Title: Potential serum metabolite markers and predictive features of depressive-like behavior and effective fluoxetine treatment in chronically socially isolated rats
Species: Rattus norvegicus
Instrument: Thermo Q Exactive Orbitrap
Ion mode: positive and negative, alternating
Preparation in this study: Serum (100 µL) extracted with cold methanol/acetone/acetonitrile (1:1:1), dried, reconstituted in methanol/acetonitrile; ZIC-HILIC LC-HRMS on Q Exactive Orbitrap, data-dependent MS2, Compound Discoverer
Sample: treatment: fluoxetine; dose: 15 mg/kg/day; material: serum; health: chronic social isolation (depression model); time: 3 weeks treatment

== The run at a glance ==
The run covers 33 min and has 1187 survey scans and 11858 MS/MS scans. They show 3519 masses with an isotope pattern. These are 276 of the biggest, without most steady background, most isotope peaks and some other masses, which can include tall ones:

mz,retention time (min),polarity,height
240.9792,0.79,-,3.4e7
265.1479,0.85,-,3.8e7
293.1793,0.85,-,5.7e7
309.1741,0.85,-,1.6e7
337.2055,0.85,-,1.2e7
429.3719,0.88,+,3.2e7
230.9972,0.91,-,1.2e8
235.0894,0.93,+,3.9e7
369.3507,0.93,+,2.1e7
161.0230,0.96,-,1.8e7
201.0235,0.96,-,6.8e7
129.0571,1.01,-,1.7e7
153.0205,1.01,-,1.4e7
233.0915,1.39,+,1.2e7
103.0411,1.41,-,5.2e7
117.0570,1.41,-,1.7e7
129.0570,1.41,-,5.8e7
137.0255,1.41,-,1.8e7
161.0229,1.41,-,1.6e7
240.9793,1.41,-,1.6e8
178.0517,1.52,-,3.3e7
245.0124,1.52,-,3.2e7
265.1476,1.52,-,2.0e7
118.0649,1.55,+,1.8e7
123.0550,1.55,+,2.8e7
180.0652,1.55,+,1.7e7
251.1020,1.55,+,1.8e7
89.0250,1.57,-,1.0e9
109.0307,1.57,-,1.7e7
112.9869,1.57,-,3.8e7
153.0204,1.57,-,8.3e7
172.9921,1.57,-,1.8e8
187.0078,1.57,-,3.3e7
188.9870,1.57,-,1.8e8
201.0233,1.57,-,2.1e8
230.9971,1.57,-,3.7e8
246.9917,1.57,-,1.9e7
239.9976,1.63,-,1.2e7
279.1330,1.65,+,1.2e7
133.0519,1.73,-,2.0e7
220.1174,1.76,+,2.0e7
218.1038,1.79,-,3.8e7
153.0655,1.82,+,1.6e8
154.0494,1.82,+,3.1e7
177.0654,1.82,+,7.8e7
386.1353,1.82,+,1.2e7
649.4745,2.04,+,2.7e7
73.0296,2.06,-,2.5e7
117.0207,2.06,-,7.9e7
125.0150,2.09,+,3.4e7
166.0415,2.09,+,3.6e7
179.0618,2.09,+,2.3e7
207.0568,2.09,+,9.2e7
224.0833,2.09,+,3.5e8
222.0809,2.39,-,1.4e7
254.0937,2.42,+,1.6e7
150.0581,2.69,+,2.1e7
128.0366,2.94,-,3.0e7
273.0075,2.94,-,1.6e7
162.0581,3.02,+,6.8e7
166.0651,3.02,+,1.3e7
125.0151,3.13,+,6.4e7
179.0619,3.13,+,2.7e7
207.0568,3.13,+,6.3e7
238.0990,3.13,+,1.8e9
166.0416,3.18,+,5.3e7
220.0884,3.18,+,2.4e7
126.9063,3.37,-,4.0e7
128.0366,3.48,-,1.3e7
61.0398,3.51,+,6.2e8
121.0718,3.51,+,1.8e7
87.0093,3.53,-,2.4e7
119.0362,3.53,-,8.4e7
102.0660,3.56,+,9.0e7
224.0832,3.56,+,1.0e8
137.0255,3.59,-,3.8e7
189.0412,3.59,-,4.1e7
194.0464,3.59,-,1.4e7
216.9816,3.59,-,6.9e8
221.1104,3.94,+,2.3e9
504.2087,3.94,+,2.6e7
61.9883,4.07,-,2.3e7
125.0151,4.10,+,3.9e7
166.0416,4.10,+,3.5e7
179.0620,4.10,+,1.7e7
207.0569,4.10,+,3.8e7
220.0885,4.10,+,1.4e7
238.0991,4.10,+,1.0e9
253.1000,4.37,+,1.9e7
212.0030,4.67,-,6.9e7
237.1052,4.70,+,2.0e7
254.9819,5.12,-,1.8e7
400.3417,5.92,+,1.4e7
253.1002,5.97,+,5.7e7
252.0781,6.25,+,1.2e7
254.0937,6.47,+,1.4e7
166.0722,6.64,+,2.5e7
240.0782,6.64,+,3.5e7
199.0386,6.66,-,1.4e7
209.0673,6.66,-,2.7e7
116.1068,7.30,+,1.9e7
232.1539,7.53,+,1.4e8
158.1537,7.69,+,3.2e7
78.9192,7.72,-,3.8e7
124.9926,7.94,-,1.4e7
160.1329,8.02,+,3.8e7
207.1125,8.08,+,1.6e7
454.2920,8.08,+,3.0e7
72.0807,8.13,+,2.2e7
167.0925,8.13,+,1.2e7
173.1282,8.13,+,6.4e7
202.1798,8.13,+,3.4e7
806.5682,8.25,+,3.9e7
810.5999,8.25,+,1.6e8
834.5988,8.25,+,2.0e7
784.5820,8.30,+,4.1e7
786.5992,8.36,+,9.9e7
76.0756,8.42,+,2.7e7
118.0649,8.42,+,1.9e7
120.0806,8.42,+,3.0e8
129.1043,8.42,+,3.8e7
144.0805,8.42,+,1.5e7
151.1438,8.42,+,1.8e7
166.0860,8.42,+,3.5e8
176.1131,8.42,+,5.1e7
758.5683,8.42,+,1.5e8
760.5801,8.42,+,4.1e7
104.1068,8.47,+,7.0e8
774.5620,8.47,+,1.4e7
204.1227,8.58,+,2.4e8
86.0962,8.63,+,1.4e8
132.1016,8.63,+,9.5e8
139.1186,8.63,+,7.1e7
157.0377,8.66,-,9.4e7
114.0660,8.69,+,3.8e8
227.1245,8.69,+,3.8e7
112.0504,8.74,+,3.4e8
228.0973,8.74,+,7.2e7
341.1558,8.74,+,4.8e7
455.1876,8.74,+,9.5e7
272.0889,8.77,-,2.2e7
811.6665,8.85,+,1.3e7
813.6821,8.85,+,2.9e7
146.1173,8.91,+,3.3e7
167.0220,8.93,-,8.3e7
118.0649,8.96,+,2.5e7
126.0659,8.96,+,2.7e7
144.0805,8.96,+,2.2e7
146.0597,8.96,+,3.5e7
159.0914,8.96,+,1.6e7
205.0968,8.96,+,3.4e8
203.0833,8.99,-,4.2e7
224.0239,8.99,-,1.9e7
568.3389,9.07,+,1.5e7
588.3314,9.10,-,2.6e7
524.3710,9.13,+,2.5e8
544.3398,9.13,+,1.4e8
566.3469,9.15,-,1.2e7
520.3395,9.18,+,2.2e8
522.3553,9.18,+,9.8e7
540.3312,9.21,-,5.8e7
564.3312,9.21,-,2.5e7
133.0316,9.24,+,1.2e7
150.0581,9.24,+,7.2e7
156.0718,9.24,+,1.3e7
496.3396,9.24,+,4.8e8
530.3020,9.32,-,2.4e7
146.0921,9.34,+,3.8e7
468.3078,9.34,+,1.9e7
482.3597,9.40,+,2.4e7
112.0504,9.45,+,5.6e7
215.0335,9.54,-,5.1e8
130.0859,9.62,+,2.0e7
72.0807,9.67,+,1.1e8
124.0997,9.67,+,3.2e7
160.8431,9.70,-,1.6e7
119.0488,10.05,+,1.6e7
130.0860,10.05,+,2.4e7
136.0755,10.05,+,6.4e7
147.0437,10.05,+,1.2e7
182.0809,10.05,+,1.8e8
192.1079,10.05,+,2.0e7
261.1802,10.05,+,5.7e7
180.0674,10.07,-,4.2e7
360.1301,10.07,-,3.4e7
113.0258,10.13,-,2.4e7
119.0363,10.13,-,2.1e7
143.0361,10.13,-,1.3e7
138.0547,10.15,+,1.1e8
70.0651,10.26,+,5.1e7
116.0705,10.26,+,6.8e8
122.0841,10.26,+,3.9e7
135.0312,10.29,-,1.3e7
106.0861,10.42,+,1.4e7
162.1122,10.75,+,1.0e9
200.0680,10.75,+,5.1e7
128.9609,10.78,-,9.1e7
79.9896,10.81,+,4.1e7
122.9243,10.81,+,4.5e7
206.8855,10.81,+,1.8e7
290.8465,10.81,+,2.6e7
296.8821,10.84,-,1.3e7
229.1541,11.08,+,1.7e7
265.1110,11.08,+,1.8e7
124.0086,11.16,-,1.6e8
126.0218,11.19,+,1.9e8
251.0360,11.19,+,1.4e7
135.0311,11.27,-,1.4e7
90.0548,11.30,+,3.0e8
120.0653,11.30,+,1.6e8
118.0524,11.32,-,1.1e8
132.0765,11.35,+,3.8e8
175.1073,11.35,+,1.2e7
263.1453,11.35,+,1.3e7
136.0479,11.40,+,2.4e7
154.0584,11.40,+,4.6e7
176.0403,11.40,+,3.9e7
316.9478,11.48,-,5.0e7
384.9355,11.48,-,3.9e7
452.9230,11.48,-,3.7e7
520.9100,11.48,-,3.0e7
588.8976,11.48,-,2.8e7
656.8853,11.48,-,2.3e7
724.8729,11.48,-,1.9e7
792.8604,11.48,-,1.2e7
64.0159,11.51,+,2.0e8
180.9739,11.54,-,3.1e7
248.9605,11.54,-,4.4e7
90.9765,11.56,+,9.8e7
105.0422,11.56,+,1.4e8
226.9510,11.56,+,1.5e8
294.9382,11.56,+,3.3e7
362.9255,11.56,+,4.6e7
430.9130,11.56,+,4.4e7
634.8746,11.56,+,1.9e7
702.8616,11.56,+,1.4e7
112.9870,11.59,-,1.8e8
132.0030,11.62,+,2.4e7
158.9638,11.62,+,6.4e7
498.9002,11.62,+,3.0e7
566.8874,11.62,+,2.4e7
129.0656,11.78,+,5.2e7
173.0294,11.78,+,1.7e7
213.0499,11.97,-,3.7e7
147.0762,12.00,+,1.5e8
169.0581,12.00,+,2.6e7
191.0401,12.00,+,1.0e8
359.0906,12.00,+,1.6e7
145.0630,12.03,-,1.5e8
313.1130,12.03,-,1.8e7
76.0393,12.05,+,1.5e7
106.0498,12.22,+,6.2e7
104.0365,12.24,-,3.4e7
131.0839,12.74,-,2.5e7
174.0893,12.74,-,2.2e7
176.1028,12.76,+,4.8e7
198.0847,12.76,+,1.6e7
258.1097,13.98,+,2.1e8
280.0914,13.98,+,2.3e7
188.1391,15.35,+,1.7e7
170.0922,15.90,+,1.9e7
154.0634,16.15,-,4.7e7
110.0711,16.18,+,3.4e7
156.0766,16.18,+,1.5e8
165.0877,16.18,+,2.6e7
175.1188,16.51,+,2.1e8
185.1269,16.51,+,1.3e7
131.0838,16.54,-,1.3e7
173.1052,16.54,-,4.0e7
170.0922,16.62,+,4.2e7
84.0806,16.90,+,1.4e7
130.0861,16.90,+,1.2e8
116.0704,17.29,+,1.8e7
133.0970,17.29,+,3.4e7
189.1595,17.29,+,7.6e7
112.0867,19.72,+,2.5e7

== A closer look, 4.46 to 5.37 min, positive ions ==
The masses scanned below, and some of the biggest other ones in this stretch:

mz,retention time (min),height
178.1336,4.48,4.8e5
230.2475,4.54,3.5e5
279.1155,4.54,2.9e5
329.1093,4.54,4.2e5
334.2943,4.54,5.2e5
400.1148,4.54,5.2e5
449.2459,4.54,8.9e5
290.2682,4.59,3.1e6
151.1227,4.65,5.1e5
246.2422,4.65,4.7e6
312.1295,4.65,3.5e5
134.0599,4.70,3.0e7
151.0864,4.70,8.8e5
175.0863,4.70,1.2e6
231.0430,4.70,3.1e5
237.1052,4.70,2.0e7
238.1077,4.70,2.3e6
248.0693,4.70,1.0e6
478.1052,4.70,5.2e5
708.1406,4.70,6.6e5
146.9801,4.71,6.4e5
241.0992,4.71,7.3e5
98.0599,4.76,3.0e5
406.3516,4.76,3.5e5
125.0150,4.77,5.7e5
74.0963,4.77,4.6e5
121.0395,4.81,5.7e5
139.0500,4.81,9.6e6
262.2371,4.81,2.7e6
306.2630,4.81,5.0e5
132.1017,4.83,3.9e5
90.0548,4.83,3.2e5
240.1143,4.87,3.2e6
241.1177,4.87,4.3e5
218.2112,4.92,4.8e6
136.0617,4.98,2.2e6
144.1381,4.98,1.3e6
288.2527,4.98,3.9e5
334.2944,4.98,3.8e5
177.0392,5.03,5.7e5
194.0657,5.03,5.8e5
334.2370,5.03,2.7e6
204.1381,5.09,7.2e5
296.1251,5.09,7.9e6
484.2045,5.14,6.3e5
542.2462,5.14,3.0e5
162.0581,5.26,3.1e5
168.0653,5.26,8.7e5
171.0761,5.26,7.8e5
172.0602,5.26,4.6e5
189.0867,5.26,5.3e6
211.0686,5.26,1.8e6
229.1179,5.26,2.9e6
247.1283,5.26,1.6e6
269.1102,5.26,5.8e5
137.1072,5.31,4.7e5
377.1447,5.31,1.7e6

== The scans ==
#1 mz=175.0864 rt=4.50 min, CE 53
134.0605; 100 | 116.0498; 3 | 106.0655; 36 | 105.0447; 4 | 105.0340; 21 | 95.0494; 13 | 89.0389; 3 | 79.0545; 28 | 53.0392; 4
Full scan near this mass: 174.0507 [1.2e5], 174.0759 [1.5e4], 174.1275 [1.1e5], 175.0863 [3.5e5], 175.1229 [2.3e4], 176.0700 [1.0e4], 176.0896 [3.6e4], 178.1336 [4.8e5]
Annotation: Composition C10H11N2O+; not identified further. (p = 0.99).
Peak formulas, by exact mass:
m/z 79.0545 C6H7+ loss of C4H4N2O
m/z 95.0494 C6H7O+ loss of C4H4N2
m/z 105.0340 C7H5O+ loss of C3H6N2
m/z 106.0655 C7H8N+ loss of C3H3NO
m/z 134.0605 C8H8NO+ loss of C2H3N

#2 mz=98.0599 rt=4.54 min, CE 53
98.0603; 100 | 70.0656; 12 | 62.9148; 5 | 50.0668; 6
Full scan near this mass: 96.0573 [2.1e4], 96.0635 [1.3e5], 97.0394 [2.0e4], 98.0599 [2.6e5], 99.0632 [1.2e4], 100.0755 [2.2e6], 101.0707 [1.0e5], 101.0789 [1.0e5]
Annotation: Composition C5H8NO+; not identified further. (p = 1.00).
Peak formulas, by exact mass:
m/z 70.0656 C4H8N+ loss of CO
m/z 98.0603 C5H8NO+ (precursor)
Candidates, with the chance of each:
Proline, O=C(O)C1CCCN1 as [M+H-H2O]+: 11%
5-methyl-2,3-dihydropyrrol-4-one, CC1=NCCC1=O as [M+H]+: 3%
none of these: 86%

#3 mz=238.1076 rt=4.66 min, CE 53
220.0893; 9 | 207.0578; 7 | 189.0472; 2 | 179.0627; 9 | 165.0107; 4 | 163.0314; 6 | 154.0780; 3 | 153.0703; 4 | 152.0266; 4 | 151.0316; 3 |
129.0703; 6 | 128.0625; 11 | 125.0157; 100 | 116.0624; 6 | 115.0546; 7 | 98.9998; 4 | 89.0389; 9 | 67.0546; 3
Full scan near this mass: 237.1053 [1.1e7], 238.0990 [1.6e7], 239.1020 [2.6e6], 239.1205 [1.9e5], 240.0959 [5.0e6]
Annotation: Not annotated. The spectrum may be mixed.

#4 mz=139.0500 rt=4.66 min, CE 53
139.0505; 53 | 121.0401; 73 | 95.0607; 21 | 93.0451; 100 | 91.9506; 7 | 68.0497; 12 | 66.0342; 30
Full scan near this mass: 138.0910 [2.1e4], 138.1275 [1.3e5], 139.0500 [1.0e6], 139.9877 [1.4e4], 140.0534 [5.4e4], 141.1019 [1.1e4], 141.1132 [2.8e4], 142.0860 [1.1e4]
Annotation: Putatively Urocanic acid (C6H6N2O2, [M+H]+): O=C(O)C=Cc1cnc[nH]1 Isomers are not excluded. Class: Organoheterocyclic compounds / Azoles.
Peak formulas, by exact mass:
m/z 66.0342 C4H4N+ loss of C2H3NO2
m/z 68.0497 C4H6N+ loss of C2HNO2
m/z 93.0451 C5H5N2+ loss of CH2O2
m/z 95.0607 C5H7N2+ loss of CO2
m/z 121.0401 C6H5N2O+ loss of H2O
m/z 139.0505 C6H7N2O2+ (precursor)

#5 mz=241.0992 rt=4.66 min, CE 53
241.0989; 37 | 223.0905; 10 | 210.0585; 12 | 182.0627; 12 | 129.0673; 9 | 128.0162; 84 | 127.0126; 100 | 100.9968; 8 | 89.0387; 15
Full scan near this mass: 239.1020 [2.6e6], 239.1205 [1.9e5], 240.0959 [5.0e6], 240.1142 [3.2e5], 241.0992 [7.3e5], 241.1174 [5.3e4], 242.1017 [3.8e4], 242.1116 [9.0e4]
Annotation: Precursor loses H2O to 223.0905, CH5N to 210.0585.

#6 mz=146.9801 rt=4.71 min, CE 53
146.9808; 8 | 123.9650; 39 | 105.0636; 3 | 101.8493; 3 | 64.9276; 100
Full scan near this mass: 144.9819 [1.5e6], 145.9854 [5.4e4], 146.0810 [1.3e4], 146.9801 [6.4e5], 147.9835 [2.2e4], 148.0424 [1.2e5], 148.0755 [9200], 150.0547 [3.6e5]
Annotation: Reads as inorganic or metal-containing ion. (p = 0.65)

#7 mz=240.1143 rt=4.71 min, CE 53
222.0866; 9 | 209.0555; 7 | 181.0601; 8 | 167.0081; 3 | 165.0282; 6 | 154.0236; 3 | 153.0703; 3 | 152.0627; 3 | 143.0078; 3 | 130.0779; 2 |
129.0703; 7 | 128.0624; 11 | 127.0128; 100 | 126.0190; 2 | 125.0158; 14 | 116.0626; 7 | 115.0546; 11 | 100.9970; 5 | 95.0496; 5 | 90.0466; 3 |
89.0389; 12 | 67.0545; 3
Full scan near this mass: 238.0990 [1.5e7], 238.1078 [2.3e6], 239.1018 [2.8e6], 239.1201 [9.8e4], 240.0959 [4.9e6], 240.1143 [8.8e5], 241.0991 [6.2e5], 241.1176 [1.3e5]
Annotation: Unassigned. The spectrum may be mixed.

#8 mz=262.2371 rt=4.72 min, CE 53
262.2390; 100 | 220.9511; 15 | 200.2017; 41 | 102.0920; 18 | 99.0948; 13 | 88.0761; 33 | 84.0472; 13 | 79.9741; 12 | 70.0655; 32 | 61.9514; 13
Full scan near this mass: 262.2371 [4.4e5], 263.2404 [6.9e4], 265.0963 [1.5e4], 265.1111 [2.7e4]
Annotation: Tentatively 2-[2-(2-hydroxyethoxy)ethyl-octylamino]ethanol, CCCCCCCCN(CCO)CCOCCO (C14H31NO3, [M+H]+). (p = 0.63). Likely class: Organonitrogen compounds.
Peak formulas, by exact mass:
m/z 70.0655 C4H8N+
m/z 88.0761 C4H10NO+
m/z 102.0920 C5H12NO+
m/z 200.2017 C12H26NO+ loss of C2H6O2
m/z 262.2390 C14H32NO3+ (precursor)
Candidates for C14H31NO3 [M+H]+, with the chance of each:
2-[2-(2-hydroxyethoxy)ethyl-octylamino]ethanol, CCCCCCCCN(CCO)CCOCCO: 63%
none of these: 37%

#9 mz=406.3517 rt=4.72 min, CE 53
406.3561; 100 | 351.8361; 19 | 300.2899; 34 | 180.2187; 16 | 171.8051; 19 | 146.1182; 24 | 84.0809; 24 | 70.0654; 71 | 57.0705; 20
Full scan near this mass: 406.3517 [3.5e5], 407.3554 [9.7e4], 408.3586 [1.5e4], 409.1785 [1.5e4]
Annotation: Tentative composition C22H48NO5+. (p = 0.71).
Peak formulas, by exact mass:
m/z 57.0705 C4H9+
m/z 70.0654 C4H8N+
m/z 84.0809 C5H10N+
m/z 146.1182 C7H16NO2+
m/z 300.2899 C18H38NO2+
m/z 406.3561 C22H48NO5+ (precursor)

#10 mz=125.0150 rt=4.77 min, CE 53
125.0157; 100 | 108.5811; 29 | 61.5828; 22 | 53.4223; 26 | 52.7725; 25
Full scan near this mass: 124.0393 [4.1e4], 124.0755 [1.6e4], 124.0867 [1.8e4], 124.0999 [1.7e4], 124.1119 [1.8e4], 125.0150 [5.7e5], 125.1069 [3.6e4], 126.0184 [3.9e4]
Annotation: Composition C7H6Cl+; not identified further. A better scan would help confirm this.

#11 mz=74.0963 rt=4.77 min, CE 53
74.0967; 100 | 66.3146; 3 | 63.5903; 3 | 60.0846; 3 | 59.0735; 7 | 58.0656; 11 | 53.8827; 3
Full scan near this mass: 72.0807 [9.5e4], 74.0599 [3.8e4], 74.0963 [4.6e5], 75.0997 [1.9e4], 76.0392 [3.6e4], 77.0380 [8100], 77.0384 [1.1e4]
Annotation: Composition C4H12N+; not identified further. (p = 1.00). Likely class: Organonitrogen compounds.
Peak formulas, by exact mass:
m/z 58.0656 C3H8N+ loss of CH4
m/z 74.0967 C4H12N+ (precursor)

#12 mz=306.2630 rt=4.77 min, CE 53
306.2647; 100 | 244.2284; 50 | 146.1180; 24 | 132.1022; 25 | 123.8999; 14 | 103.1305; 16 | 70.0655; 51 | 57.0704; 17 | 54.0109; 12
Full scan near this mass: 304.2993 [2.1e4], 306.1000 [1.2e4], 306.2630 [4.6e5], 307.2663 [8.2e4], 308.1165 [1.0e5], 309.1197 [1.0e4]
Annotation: C16H36NO4+; most likely C16H35NO4 as [M+H]+. No structure assigned. (p = 0.94).
Peak formulas, by exact mass:
m/z 57.0704 C4H9+
m/z 70.0655 C4H8N+
m/z 132.1022 C6H14NO2+
m/z 146.1180 C7H16NO2+
m/z 244.2284 C14H30NO2+ loss of C2H6O2
m/z 306.2647 C16H36NO4+ (precursor)
Candidates for C16H35NO4 [M+H]+, with the chance of each:
2-[2-[2-(2-hydroxyethoxy)ethyl-octylamino]ethoxy]ethanol, CCCCCCCCN(CCOCCO)CCOCCO: 48%
none of these: 52%

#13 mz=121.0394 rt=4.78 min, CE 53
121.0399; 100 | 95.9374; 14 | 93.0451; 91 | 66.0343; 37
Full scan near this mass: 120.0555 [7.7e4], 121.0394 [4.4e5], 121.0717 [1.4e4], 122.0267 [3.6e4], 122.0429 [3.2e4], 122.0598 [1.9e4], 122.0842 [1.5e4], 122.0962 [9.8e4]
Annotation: Appears at about the same time as scan 4, and together they fit one molecule, C6H6N2O2, as [M+H]+ there and [M+H-H2O]+ here. The ion is then C6H5N2O+.
Peak formulas, by exact mass:
m/z 66.0343 C4H4N+ loss of C2HNO
m/z 93.0451 C5H5N2+ loss of CO
m/z 121.0399 C6H5N2O+ (precursor)

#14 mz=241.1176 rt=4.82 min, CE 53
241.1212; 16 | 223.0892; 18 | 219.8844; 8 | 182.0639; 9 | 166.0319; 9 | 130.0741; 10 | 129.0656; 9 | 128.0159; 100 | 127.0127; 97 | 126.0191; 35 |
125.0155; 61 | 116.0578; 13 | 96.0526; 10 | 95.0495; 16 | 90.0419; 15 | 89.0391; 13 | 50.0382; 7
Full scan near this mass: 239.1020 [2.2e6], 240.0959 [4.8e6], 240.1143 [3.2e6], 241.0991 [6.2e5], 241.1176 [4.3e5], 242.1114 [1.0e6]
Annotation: Not annotated. The spectrum may be mixed.

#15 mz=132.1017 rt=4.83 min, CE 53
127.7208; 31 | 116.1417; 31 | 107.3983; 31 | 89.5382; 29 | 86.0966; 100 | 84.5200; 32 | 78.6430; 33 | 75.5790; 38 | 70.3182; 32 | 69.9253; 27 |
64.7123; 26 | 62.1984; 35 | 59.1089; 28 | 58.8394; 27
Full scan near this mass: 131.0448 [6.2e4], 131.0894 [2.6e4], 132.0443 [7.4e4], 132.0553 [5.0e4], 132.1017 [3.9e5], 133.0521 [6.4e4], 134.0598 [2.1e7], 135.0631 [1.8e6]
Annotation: C6H14NO2+; most likely C6H13NO2 as [M+H]+. No structure assigned. Some main peaks are unassigned, so the spectrum may be mixed.

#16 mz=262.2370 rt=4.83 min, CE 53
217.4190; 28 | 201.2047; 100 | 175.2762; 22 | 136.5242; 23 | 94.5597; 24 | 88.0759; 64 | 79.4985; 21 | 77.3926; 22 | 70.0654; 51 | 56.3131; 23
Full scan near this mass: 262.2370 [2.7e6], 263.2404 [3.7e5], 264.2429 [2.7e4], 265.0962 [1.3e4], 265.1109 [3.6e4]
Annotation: Tentative composition C14H32NO3+. A better scan would help confirm this. Some main peaks are unassigned, so the spectrum may be mixed.

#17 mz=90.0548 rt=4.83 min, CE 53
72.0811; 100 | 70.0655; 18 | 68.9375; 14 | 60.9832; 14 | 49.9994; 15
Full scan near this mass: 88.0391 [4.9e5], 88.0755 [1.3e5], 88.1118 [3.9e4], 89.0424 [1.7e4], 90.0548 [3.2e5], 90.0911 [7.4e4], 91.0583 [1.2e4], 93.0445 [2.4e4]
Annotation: Composition C3H8NO2+; not identified further. Some main peaks are unassigned, so the spectrum may be mixed.

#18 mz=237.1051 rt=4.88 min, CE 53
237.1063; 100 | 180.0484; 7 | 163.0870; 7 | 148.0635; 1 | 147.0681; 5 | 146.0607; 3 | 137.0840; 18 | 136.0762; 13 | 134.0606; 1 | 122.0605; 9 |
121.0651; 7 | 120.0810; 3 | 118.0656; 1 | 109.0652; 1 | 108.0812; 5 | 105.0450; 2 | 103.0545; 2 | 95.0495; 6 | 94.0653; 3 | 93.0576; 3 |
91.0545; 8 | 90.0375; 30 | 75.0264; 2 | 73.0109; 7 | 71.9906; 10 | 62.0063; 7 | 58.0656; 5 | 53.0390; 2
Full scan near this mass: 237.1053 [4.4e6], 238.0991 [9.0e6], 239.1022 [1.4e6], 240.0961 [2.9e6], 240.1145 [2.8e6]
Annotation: [M+H]+ of C12H16N2OS; a weak lead is 4-(5,6-dihydro-4H-1,3-thiazin-2-ylamino)-3,5-dimethylphenol, Cc1cc(O)cc(C)c1NC1=NCCCS1 or something close to it. (p = 0.52).
Peak formulas, by exact mass:
m/z 53.0390 C4H5+
m/z 58.0656 C3H8N+
m/z 62.0063 CH4NS+
m/z 71.9906 C2H2NS+
m/z 73.0109 C3H5S+
m/z 75.0264 C3H7S+
m/z 90.0375 C3H8NS+
m/z 91.0545 C7H7+
m/z 94.0653 C6H8N+
m/z 95.0495 C6H7O+
m/z 103.0545 C8H7+
m/z 105.0450 C6H5N2+
m/z 108.0812 C7H10N+
m/z 109.0652 C7H9O+
m/z 118.0656 C8H8N+
m/z 120.0810 C8H10N+
m/z 121.0651 C8H9O+
m/z 122.0605 C7H8NO+
m/z 134.0606 C8H8NO+
m/z 136.0762 C8H10NO+
m/z 137.0840 C8H11NO+•
m/z 146.0607 C9H8NO+ loss of C3H9NS
m/z 147.0681 C9H9NO+•
m/z 163.0870 C9H11N2O+ loss of C3H6S
m/z 180.0484 C9H10NOS+ loss of C3H7N
m/z 237.1063 C12H17N2OS+ (precursor)
Candidates for C12H16N2OS [M+H]+, with the chance of each:
4-(5,6-dihydro-4H-1,3-thiazin-2-ylamino)-3,5-dimethylphenol, Cc1cc(O)cc(C)c1NC1=NCCCS1: 41%
3-(5,6-dihydro-4H-1,3-thiazin-2-ylamino)-2,4-dimethylphenol, Cc1ccc(O)c(C)c1NC1=NCCCS1: 14%
none of these: 45%

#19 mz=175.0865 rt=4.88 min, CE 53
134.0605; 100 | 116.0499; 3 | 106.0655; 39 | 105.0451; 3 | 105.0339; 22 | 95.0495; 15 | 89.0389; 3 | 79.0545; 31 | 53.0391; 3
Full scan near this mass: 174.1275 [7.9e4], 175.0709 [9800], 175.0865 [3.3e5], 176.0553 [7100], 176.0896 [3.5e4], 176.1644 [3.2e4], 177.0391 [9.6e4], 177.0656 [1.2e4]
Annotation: Composition C10H11N2O+; not identified further. (p = 0.99).
Peak formulas, by exact mass:
m/z 79.0545 C6H7+ loss of C4H4N2O
m/z 95.0495 C6H7O+ loss of C4H4N2
m/z 105.0339 C7H5O+ loss of C3H6N2
m/z 106.0655 C7H8N+ loss of C3H3NO
m/z 134.0605 C8H8NO+ loss of C2H3N

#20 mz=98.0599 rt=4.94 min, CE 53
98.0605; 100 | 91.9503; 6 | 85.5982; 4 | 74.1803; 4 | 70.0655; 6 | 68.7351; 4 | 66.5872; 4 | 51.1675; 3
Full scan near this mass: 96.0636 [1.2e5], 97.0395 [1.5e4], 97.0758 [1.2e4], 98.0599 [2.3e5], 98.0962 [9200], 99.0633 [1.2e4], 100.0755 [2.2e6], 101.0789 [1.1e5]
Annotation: Composition C5H8NO+; not identified further.

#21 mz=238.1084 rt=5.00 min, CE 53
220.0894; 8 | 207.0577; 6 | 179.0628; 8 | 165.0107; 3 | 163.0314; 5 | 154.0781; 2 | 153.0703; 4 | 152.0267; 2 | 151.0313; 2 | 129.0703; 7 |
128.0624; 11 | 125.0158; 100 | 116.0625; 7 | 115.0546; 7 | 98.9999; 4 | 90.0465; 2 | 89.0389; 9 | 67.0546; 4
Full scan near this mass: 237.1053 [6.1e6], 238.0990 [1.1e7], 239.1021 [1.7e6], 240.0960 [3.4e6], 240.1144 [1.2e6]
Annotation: Composition C12H17N2OS+; not identified further. The selected precursor is its M+1 isotope peak. The spectrum may be mixed.

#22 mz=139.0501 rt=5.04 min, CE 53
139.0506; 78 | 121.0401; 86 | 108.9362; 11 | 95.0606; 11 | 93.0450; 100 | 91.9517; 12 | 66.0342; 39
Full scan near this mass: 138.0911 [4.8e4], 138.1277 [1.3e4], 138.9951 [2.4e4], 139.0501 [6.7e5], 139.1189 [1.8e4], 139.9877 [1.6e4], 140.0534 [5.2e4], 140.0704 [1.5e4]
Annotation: Tentatively Urocanic acid, O=C(O)C=Cc1cnc[nH]1 (C6H6N2O2, [M+H]+). (p = 0.61). Likely class: Azoles.
Peak formulas, by exact mass:
m/z 66.0342 C4H4N+ loss of C2H3NO2
m/z 93.0450 C5H5N2+ loss of CH2O2
m/z 95.0606 C5H7N2+ loss of CO2
m/z 121.0401 C6H5N2O+ loss of H2O
m/z 139.0506 C6H7N2O2+ (precursor)
Candidates for C6H6N2O2 [M+H]+, with the chance of each:
Urocanic acid, O=C(O)C=Cc1cnc[nH]1: 61%
none of these: 39%

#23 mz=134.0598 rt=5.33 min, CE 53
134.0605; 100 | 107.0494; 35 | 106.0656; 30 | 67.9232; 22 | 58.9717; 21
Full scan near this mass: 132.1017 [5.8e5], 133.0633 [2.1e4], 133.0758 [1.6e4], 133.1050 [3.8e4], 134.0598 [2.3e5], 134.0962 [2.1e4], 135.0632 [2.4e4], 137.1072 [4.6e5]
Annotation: Composition C8H8NO+; not identified further. (p = 0.97).
Peak formulas, by exact mass:
m/z 106.0656 C7H8N+ loss of CO
m/z 107.0494 C7H7O+ loss of HCN
m/z 134.0605 C8H8NO+ (precursor)
Candidates for C8H7NO [M+H]+, with the chance of each:
2,3-dihydroindol-7-one, O=C1C=CC=C2CCN=C12: 39%
3-(5-azabicyclo[2.1.1]hexa-1(5),2-dien-6-yl)prop-2-enal, O=CC=CC1C2=NC1C=C2: 13%
4-Hydroxyphenylacetonitrile, N#CCc1ccc(O)cc1: 10%
none of these: 38%

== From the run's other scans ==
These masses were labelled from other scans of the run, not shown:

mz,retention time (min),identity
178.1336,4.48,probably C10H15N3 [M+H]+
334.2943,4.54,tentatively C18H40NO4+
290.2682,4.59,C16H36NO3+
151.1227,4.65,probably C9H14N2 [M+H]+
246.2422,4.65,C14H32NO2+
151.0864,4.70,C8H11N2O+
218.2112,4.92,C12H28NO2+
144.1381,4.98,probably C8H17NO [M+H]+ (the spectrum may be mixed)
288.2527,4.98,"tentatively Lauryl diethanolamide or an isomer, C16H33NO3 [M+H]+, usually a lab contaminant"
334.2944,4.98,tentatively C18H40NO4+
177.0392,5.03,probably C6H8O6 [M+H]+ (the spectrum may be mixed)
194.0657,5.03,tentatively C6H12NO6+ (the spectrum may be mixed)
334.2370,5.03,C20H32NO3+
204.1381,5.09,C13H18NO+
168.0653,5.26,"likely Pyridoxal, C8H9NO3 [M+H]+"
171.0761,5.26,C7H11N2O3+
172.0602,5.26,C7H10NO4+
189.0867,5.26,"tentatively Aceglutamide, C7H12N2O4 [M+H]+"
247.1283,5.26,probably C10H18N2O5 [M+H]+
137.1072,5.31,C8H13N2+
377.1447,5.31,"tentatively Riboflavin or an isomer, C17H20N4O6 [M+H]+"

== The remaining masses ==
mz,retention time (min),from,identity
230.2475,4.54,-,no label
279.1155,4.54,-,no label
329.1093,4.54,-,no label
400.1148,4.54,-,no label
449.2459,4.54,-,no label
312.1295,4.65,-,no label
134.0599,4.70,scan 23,C8H8NO+
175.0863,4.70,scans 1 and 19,C10H11N2O+
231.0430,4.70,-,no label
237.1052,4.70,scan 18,"tentatively 4-(5,6-dihydro-4H-1,3-thiazin-2-ylamino)-3,5-dimethylphenol or an isomer, C12H16N2OS [M+H]+"
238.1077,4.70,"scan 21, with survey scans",probably an isotope peak of 237.1052
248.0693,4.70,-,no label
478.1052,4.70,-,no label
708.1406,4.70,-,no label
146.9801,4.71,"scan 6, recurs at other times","probably an inorganic or metal-containing ion (perhaps background, or a peak's tail)"
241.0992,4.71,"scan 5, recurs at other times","no label (perhaps background, or a peak's tail)"
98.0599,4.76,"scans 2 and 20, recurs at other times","C5H8NO+ (perhaps background, or a peak's tail)"
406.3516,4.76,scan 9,tentatively C22H48NO5+
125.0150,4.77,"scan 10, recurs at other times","probably C7H6Cl+ (perhaps background, or a peak's tail)"
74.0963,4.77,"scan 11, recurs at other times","C4H12N+ (perhaps background, or a peak's tail)"
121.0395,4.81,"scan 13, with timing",probably [M+H-H2O]+ of the molecule that gives 139.0500 (putatively Urocanic acid)
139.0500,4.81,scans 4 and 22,"putatively Urocanic acid, C6H6N2O2 [M+H]+"
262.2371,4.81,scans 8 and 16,"tentatively 2-[2-(2-hydroxyethoxy)ethyl-octylamino]ethanol, C14H31NO3 [M+H]+, usually a lab contaminant"
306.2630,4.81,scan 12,probably C16H35NO4 [M+H]+
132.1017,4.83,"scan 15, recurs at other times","probably C6H13NO2 [M+H]+ (the spectrum may be mixed) (perhaps background, or a peak's tail)"
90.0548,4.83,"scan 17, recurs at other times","probably C3H8NO2+ (the spectrum may be mixed) (perhaps background, or a peak's tail)"
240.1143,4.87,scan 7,no label
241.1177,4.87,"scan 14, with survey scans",probably an isotope peak of 240.1143
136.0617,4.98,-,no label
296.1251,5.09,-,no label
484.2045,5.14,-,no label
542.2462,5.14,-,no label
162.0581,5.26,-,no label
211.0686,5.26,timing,probably [M+Na]+ of the molecule that gives 189.0867 (tentatively Aceglutamide)
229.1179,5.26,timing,probably [M+H-H2O]+ of the molecule that gives 247.1283 (C10H18N2O5)
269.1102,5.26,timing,probably [M+Na]+ of the molecule that gives 247.1283 (C10H18N2O5)

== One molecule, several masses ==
- At 4.81 min, 2 masses probably come from one molecule, putatively Urocanic acid (C6H6N2O2): 139.0500 [M+H]+ and 121.0395 [M+H-H2O]+.
- At 5.26 min, 2 masses probably come from one molecule, tentatively Aceglutamide (C7H12N2O4): 189.0867 [M+H]+ and 211.0686 [M+Na]+.
- At 5.26 min, 3 masses probably come from one molecule, C10H18N2O5: 247.1283 [M+H]+, 269.1102 [M+Na]+ and 229.1179 [M+H-H2O]+.